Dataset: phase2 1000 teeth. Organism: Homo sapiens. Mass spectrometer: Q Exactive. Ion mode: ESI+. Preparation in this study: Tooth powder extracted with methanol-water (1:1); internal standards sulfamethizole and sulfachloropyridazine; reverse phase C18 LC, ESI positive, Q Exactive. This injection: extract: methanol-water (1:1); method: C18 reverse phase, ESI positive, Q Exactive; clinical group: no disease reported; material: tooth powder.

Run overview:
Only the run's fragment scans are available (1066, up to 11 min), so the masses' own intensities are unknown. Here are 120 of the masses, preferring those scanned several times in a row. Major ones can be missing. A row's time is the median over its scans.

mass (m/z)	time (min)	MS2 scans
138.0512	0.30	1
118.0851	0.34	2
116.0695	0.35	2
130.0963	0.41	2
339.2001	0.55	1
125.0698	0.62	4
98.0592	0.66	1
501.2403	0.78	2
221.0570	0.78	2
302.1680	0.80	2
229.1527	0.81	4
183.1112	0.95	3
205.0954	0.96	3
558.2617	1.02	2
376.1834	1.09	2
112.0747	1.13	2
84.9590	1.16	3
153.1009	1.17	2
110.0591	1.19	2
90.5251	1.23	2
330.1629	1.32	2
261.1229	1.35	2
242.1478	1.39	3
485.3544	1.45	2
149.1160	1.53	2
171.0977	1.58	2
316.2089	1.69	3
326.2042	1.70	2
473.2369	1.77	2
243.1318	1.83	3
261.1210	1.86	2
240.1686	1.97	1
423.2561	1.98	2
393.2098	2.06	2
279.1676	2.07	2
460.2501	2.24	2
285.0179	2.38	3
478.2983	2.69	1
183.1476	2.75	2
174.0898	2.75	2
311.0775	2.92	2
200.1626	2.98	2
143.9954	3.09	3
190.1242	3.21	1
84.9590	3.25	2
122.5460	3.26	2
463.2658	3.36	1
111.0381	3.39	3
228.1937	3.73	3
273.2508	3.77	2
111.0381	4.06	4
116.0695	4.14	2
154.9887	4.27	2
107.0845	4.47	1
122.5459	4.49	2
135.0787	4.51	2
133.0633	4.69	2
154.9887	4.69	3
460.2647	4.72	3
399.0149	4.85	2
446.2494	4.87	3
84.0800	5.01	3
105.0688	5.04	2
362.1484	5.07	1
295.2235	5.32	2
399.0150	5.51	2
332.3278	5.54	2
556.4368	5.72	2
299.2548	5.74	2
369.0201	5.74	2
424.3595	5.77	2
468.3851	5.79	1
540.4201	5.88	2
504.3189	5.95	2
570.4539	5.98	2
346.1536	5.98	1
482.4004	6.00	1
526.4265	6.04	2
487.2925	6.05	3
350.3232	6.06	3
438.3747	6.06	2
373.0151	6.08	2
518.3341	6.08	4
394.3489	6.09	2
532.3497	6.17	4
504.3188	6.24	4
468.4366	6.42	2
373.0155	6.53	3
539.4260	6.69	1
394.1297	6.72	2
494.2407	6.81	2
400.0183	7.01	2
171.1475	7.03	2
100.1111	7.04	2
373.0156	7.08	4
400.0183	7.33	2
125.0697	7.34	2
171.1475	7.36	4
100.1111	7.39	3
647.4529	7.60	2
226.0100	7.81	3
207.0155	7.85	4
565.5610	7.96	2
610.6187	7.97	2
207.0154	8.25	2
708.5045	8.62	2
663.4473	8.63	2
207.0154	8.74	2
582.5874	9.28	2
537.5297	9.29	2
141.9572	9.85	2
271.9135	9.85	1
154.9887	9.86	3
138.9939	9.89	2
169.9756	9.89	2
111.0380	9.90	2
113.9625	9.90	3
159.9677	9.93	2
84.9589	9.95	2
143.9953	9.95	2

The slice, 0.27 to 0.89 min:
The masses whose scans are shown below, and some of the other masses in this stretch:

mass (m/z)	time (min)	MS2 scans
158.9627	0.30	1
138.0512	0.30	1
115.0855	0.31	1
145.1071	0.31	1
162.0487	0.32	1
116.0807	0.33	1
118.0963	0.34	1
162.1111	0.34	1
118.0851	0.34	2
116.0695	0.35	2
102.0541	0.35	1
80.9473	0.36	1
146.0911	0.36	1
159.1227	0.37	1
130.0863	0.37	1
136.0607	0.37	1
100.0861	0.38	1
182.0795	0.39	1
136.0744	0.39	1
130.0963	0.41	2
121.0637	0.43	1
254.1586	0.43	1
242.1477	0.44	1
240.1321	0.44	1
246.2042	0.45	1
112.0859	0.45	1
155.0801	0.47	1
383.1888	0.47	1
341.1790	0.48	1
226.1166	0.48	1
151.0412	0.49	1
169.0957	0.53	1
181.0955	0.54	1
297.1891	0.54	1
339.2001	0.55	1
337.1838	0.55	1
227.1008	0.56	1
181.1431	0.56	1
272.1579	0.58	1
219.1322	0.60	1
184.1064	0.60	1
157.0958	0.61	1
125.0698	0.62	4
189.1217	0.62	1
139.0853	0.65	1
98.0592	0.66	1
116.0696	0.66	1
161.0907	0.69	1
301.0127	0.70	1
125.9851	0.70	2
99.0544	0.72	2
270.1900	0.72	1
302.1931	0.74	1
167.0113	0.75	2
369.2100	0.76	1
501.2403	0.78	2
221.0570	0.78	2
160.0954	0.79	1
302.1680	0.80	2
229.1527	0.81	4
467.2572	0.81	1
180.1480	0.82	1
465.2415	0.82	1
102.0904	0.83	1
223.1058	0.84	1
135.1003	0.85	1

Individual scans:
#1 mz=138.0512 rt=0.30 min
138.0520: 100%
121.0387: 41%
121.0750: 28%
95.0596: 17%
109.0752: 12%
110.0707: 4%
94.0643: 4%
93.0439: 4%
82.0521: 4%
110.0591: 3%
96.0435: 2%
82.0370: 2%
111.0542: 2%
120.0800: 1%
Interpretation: The ion is C5H9NNaO2+. Another ion of the same compound would help confirm this.

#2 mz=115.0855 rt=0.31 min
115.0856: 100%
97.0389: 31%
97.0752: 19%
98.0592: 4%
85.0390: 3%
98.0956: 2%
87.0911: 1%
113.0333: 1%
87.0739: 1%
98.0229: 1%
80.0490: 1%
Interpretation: C5H11N2O+; most likely C5H10N2O as [M+H]+. No structure assigned.

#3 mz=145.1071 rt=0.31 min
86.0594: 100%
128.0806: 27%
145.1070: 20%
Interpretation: Likely 4-guanidinobutanamide, NC(=O)CCCN=C(N)N (C5H12N4O, [M+H]+).
Annotated peaks:
m/z 86.0594 C4H8NO+
m/z 128.0806 C5H10N3O+
m/z 145.1070 C5H13N4O+ precursor
Ranked candidates for C5H12N4O [M+H]+:
4-guanidinobutanamide, NC(=O)CCCN=C(N)N: 0.86
4-(hydrazinylmethylideneamino)butanamide, NN=CNCCCC(N)=O: 0.04
none of these: 0.10

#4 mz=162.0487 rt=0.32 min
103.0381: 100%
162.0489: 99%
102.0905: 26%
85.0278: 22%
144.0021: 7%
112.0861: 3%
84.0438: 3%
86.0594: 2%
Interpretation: Formula: undetermined. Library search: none.

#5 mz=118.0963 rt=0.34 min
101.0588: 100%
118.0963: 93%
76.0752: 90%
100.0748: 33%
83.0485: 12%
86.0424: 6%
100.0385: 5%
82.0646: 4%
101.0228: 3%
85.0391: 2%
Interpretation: Ion formula probably C4H12N3O+.

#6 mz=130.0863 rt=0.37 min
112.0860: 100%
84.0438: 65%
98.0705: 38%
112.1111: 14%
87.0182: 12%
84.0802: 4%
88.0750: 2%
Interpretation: Losses from the precursor: C2H6O to 84.0438. By mass alone: 84.0438 C4H6NO+. Formula: undetermined. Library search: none.

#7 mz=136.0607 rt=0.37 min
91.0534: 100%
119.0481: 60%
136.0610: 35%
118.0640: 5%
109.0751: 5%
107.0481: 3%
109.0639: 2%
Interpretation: The ion is C5H6N5+. Much of the strong signal is not assigned to this ion.

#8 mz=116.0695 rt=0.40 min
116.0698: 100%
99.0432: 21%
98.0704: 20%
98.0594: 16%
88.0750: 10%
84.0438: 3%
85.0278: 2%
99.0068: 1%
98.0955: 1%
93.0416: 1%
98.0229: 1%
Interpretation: C5H10NO2+; most likely C5H9NO2 as [M+H]+. No structure assigned.
Annotated peaks:
m/z 84.0438 C4H6NO+
m/z 85.0278 C4H5O2+
m/z 88.0750 C4H10NO+
m/z 98.0594 C5H8NO+
m/z 99.0432 C5H7O2+
m/z 116.0698 C5H10NO2+ precursor
Ranked candidates for C5H9NO2 [M+H]+:
2-methoxy-3,4-dihydro-2H-pyrrol-5-ol, COC1CCC(O)=N1: 0.09
methyl 4-iminobutanoate, COC(=O)CCC=N: 0.03
none of these: 0.88

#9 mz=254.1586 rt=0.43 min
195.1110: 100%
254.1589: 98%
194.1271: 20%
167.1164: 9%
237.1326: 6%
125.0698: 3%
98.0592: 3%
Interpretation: Tentatively Verpacamide A, NC(N)=NCCCC1NC(=O)C2CCCN2C1=O or a related isomer (C11H19N5O2, [M+H]+). Likely class: Carboxylic acids and derivatives.
Annotated peaks:
m/z 167.1164 C9H15N2O+
m/z 194.1271 C10H16N3O+
m/z 195.1110 C10H15N2O2+
m/z 237.1326 C11H17N4O2+
m/z 254.1589 C11H20N5O2+ precursor

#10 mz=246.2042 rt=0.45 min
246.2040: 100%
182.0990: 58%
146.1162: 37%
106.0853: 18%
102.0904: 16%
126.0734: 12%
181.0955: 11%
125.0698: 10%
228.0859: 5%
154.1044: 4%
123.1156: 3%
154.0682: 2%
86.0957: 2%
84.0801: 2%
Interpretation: The ion is C13H28NO3+.

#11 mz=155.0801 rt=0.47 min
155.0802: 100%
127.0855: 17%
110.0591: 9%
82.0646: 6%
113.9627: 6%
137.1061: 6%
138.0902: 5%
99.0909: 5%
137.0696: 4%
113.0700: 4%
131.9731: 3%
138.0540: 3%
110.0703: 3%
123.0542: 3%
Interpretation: [M+H]+ of C7H10N2O2; probably Cyclo-prolylglycine, O=C1NCC(=O)N2CCCC12 or a near isomer.
Annotated peaks:
m/z 82.0646 C5H8N+
m/z 99.0909 C5H11N2+
m/z 110.0591 C6H8NO+
m/z 113.0700 C5H9N2O+
m/z 123.0542 C6H7N2O+
m/z 127.0855 C6H11N2O+
m/z 137.0696 C7H9N2O+
m/z 138.0540 C7H8NO2+
m/z 155.0802 C7H11N2O2+ precursor

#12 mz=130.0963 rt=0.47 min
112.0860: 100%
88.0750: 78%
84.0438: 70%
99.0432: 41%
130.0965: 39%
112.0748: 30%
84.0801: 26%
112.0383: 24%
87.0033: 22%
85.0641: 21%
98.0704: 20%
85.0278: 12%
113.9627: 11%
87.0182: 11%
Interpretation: C5H12N3O+; most likely C5H11N3O as [M+H]+. No structure assigned.
Annotated peaks:
m/z 84.0438 C4H6NO+
m/z 88.0750 C4H10NO+
m/z 98.0704 C4H8N3+
m/z 112.0860 C5H10N3+
m/z 130.0965 C5H12N3O+ precursor

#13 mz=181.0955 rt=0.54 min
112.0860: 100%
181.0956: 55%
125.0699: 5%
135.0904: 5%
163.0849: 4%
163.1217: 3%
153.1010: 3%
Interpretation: The ion is C9H13N2O2+. Much of the strong signal is not assigned to this ion.

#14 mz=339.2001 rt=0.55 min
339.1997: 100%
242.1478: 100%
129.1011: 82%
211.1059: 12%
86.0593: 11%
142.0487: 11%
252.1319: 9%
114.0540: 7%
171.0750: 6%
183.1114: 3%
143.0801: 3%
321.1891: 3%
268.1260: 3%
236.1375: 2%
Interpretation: C16H27N4O4+; most likely C16H26N4O4 as [M+H]+. No structure assigned.
Annotated peaks:
m/z 86.0593 C4H8NO+
m/z 114.0540 C5H8NO2+
m/z 129.1011 C6H13N2O+
m/z 142.0487 C6H8NO3+
m/z 171.0750 C7H11N2O3+
m/z 211.1059 C10H15N2O3+
m/z 242.1478 C11H20N3O3+
m/z 252.1319 C12H18N3O3+
m/z 339.1997 C16H27N4O4+ precursor

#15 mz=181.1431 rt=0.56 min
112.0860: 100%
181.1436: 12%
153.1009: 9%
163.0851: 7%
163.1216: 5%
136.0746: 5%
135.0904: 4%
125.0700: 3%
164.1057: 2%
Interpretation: Ion formula probably C9H17N4+.
Annotated peaks:
m/z 112.0860 C5H10N3+
m/z 135.0904 C8H11N2+
m/z 181.1436 C9H17N4+ precursor

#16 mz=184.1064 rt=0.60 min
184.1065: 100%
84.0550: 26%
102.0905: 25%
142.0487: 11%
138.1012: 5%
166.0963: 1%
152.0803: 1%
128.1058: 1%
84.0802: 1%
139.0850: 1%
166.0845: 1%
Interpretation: C8H14N3O2+; most likely C8H13N3O2 as [M+H]+. No structure assigned.
Annotated peaks:
m/z 84.0550 C3H6N3+
m/z 102.0905 C5H12NO+
m/z 138.1012 C7H12N3+
m/z 152.0803 C7H10N3O+
m/z 166.0963 C8H12N3O+
m/z 184.1065 C8H14N3O2+ precursor

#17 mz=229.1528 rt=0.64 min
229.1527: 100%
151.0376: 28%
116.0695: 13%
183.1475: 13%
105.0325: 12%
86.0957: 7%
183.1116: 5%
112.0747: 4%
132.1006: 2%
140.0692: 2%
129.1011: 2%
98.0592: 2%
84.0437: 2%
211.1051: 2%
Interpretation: C11H21N2O3+; most likely C11H20N2O3 as [M+H]+. No structure assigned. Likely class: Carboxylic acids and derivatives.
Annotated peaks:
m/z 84.0437 C4H6NO+
m/z 86.0957 C5H12N+
m/z 98.0592 C5H8NO+
m/z 105.0325 C7H5O+
m/z 112.0747 C6H10NO+
m/z 116.0695 C5H10NO2+
m/z 129.1011 C6H13N2O+
m/z 132.1006 C6H14NO2+
m/z 140.0692 C7H10NO2+
m/z 183.1116 C9H15N2O2+
m/z 183.1475 C10H19N2O+
m/z 229.1527 C11H21N2O3+ precursor

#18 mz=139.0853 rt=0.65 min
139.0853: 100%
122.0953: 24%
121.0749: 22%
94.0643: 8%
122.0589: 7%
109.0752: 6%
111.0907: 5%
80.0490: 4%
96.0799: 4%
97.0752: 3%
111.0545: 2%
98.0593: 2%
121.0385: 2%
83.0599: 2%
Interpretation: C7H11N2O+; most likely C7H10N2O as [M+H]+. No structure assigned.
Annotated peaks:
m/z 80.0490 C5H6N+
m/z 83.0599 C4H7N2+
m/z 94.0643 C6H8N+
m/z 96.0799 C6H10N+
m/z 97.0752 C5H9N2+
m/z 98.0593 C5H8NO+
m/z 109.0752 C6H9N2+
m/z 111.0545 C5H7N2O+
m/z 111.0907 C6H11N2+
m/z 121.0749 C7H9N2+
m/z 122.0589 C7H8NO+
m/z 139.0853 C7H11N2O+ precursor

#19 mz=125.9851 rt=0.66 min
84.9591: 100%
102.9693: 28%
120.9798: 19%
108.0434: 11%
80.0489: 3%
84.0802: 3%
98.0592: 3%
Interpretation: Likely calcium adduct ion: CaC3H4NO2+.

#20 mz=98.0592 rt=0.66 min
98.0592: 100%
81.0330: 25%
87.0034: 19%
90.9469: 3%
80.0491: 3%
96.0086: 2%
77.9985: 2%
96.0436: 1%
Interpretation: C5H8NO+; most likely C5H7NO as [M+H]+. No structure assigned.
Annotated peaks:
m/z 80.0491 C5H6N+
m/z 81.0330 C5H5O+
m/z 98.0592 C5H8NO+ precursor
Ranked candidates for C5H7NO [M+H]+:
Furfurylamine, NCc1ccco1: 0.29
3-iminocyclopentan-1-one, N=C1CCC(=O)C1: 0.11
5,6-Dihydropyridin-2(1H)-one, OC1=NCCC=C1: 0.04
none of these: 0.56

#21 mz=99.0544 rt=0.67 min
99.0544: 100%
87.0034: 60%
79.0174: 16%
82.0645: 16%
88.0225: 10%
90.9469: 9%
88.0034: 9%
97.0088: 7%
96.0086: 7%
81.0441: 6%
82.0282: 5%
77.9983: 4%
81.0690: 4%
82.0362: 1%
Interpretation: The ion is C4H7N2O+. This scan alone may not settle the call.

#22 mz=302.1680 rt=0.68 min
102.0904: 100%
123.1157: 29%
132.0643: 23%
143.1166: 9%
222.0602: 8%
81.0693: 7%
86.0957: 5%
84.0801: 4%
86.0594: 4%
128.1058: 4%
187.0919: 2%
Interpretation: C13H24N3O5+; most likely C13H23N3O5 as [M+H]+. No structure assigned. This scan alone may not settle the call.
Annotated peaks:
m/z 81.0693 C6H9+
m/z 84.0801 C5H10N+
m/z 86.0594 C4H8NO+
m/z 86.0957 C5H12N+
m/z 102.0904 C5H12NO+
m/z 123.1157 C9H15+
m/z 132.0643 C5H10NO3+
m/z 143.1166 C7H15N2O+
Ranked candidates for C13H23N3O5 [M+H]+:
CC(C)CC(NC(=O)CNC(=O)C1CC(O)CN1)C(=O)O (in silico): 0.07
CCC(C)C(NC(=O)CNC(=O)C1CC(O)CN1)C(=O)O (in silico): 0.04
none of these: 0.89

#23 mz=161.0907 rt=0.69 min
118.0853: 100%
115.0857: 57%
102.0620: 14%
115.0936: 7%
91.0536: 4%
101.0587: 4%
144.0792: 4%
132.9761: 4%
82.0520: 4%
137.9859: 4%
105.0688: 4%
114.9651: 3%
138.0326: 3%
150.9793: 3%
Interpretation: Likely N-carbamoyl-valine, CC(C)C(NC(N)=O)C(=O)O (C6H12N2O3, [M+H]+).
Annotated peaks:
m/z 101.0587 C5H9O2+
m/z 115.0857 C5H11N2O+
m/z 118.0853 C5H12NO2+
Ranked candidates for C6H12N2O3 [M+H]+:
N-carbamoyl-valine, CC(C)C(NC(N)=O)C(=O)O: 0.78
none of these: 0.22

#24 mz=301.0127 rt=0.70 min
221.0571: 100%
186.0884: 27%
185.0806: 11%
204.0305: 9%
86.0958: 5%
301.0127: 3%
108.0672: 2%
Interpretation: Losses from the precursor: SO3 to 221.0571. Tentative formulas, best first: C10H10ClN4O3S+ 0.21. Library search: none.

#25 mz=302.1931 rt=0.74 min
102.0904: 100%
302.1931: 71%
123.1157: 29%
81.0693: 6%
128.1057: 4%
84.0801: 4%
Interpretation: [M+H]+ of C15H27NO5; best candidate, uncertain: CC1(C)CC(OC(=O)CCC(=O)O)CC(C)(C)N1CCO.
Annotated peaks:
m/z 81.0693 C6H9+
m/z 102.0904 C5H12NO+
m/z 123.1157 C9H15+
m/z 128.1057 C7H14NO+
m/z 302.1931 C15H28NO5+ precursor
Ranked candidates for C15H27NO5 [M+H]+:
CC1(C)CC(OC(=O)CCC(=O)O)CC(C)(C)N1CCO: 0.56
CC1(C)CC(O)CC(C)(C)N1CCOC(=O)CCC(=O)O: 0.07
CCON1C(C)(C)CC(OC(=O)CCC(=O)O)CC1(C)C: 0.03
none of these: 0.34

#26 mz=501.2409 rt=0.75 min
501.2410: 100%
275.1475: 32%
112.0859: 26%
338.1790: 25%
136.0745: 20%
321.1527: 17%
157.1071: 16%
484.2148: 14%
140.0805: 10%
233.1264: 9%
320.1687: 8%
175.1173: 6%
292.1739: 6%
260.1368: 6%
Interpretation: [M+H]+ of C24H32N6O6; probably Arg-Tyr-Tyr, NC(N)=NCCCC(N)C(=O)NC(Cc1ccc(O)cc1)C(=O)NC(Cc1ccc(O)cc1)C(=O)O or a near isomer.
Annotated peaks:
m/z 112.0859 C5H10N3+
m/z 136.0745 C8H10NO+
m/z 140.0805 C6H10N3O+
m/z 157.1071 C6H13N4O+
m/z 175.1173 C6H15N4O2+
m/z 233.1264 C13H17N2O2+
m/z 260.1368 C14H18N3O2+
m/z 320.1687 C15H22N5O3+
m/z 321.1527 C15H21N4O4+
m/z 338.1790 C15H24N5O4+
m/z 484.2148 C24H30N5O6+
m/z 501.2410 C24H33N6O6+ precursor

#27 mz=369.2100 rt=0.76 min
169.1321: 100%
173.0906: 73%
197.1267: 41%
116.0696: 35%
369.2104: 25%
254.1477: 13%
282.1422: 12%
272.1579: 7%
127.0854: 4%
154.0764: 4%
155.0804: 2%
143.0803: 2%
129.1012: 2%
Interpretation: [M+H]+ of C17H28N4O5; probably Pro-Val-Gly-Pro, CC(C)C(NC(=O)C1CCCN1)C(=O)NCC(=O)N1CCCC1C(=O)O or a near isomer. Likely class: Polypeptides.
Annotated peaks:
m/z 116.0696 C5H10NO2+
m/z 127.0854 C6H11N2O+
m/z 169.1321 C9H17N2O+
m/z 173.0906 C7H13N2O3+
m/z 197.1267 C10H17N2O2+
m/z 254.1477 C12H20N3O3+
m/z 272.1579 C12H22N3O4+
m/z 282.1422 C13H20N3O4+
m/z 369.2104 C17H29N4O5+ precursor

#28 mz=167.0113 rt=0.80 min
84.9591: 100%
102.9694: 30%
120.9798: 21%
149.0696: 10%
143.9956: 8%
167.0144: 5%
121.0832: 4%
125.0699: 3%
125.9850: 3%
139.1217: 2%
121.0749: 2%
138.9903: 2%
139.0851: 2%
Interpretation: Reads as inorganic or metal-containing ion.

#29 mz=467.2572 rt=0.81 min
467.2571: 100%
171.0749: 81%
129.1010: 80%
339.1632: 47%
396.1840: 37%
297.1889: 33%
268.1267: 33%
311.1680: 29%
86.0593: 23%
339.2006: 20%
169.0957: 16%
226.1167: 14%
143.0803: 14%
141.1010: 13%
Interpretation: C21H35N6O6+; most likely C21H34N6O6 as [M+H]+. No structure assigned.
Annotated peaks:
m/z 86.0593 C4H8NO+
m/z 129.1010 C6H13N2O+
m/z 141.1010 C7H13N2O+
m/z 143.0803 C6H11N2O2+
m/z 169.0957 C8H13N2O2+
m/z 171.0749 C7H11N2O3+
m/z 226.1167 C10H16N3O3+
m/z 268.1267 C12H18N3O4+
m/z 297.1889 C14H25N4O3+
m/z 311.1680 C14H23N4O4+
m/z 339.1632 C15H23N4O5+
m/z 339.2006 C16H27N4O4+
m/z 396.1840 C17H26N5O6+
m/z 467.2571 C21H35N6O6+ precursor

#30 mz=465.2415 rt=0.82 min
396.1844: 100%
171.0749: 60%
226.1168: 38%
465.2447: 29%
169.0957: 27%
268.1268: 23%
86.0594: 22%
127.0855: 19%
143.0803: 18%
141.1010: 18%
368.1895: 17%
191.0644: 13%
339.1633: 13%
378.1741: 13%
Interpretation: Ion formula probably C21H33N6O6+.
Annotated peaks:
m/z 86.0594 C4H8NO+
m/z 127.0855 C6H11N2O+
m/z 141.1010 C7H13N2O+
m/z 143.0803 C6H11N2O2+
m/z 169.0957 C8H13N2O2+
m/z 171.0749 C7H11N2O3+
m/z 191.0644 C6H11N2O5+
m/z 226.1168 C10H16N3O3+
m/z 268.1268 C12H18N3O4+
m/z 339.1633 C15H23N4O5+
m/z 368.1895 C16H26N5O5+
m/z 378.1741 C17H24N5O5+
m/z 396.1844 C17H26N5O6+
m/z 465.2447 C21H33N6O6+ precursor

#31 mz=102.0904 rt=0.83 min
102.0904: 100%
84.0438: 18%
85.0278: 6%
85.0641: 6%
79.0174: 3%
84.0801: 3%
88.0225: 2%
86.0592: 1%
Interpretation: The ion is C5H12NO+.

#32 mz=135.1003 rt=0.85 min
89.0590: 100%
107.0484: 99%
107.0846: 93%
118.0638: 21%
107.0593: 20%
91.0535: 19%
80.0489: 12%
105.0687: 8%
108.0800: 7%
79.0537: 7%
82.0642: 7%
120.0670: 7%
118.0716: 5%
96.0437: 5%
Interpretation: [M+H]+ of C6H14O3; best candidate, uncertain: 2-(2-Ethoxyethoxy)ethanol, CCOCCOCCO.

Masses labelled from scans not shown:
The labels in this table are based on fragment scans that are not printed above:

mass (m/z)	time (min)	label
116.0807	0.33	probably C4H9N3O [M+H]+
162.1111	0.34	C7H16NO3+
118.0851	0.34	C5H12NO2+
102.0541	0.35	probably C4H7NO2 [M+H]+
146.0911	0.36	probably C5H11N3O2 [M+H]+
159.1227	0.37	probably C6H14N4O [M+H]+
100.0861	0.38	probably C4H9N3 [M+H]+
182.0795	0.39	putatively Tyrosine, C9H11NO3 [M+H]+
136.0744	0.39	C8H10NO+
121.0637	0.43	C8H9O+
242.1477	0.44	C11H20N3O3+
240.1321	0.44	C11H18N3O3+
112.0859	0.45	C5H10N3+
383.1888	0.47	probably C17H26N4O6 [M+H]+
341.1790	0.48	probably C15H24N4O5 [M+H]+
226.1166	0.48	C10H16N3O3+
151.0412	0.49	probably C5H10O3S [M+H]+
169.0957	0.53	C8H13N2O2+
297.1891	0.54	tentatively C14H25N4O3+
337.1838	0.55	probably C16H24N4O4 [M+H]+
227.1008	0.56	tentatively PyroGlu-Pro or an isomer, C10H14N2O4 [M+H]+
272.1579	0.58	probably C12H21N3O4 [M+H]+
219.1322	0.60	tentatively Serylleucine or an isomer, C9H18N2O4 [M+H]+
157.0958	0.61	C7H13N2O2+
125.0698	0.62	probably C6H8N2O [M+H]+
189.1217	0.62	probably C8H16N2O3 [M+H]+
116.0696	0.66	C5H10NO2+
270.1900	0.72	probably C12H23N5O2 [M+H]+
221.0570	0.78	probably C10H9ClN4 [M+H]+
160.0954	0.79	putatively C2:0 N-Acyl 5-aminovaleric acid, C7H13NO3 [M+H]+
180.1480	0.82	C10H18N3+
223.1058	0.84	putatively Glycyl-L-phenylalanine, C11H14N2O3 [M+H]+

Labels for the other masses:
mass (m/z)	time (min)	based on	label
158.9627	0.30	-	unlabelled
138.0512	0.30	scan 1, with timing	probably [M+Na]+ of the molecule that gives 116.0695 (C5H9NO2)
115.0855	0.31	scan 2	probably C5H10N2O [M+H]+
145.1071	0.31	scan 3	likely 4-guanidinobutanamide, C5H12N4O [M+H]+
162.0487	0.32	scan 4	unlabelled
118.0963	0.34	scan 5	tentatively C4H12N3O+
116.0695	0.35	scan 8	probably C5H9NO2 [M+H]+
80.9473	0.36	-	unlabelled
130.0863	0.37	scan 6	unlabelled
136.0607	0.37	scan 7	probably C5H6N5+ (the spectrum may be mixed)
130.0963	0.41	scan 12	probably C5H11N3O [M+H]+
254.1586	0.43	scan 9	tentatively Verpacamide A or an isomer, C11H19N5O2 [M+H]+
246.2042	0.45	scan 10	probably C13H28NO3+
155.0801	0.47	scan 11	likely Cyclo-prolylglycine or an isomer, C7H10N2O2 [M+H]+
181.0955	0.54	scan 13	probably C9H13N2O2+ (the spectrum may be mixed)
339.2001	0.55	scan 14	probably C16H26N4O4 [M+H]+
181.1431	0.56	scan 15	tentatively C9H17N4+
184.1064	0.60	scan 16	probably C8H13N3O2 [M+H]+
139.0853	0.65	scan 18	probably C7H10N2O [M+H]+
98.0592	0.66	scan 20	probably C5H7NO [M+H]+
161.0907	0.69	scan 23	likely N-carbamoyl-valine, C6H12N2O3 [M+H]+
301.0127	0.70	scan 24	unlabelled
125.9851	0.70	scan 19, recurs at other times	probably a calcium adduct ion (perhaps background, or a peak's tail)
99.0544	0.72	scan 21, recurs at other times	probably C4H7N2O+ (perhaps background, or a peak's tail)
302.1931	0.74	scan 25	tentatively CC1(C)CC(OC(=O)CCC(=O)O)CC(C)(C)N1CCO, C15H27NO5 [M+H]+, usually a lab contaminant
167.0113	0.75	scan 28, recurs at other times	probably an inorganic or metal-containing ion (perhaps background, or a peak's tail)
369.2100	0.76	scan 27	likely Pro-Val-Gly-Pro or an isomer, C17H28N4O5 [M+H]+
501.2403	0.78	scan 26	likely Arg-Tyr-Tyr or an isomer, C24H32N6O6 [M+H]+
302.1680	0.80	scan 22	probably C13H23N3O5 [M+H]+
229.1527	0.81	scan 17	probably C11H20N2O3 [M+H]+
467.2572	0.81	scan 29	probably C21H34N6O6 [M+H]+
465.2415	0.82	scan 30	tentatively C21H33N6O6+
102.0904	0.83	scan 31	probably C5H12NO+
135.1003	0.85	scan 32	tentatively 2-(2-Ethoxyethoxy)ethanol, C6H14O3 [M+H]+, usually a lab contaminant

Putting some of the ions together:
- At 0.35 min, 2 masses probably come from one molecule, C5H9NO2: 116.0695 [M+H]+ and 138.0512 [M+Na]+.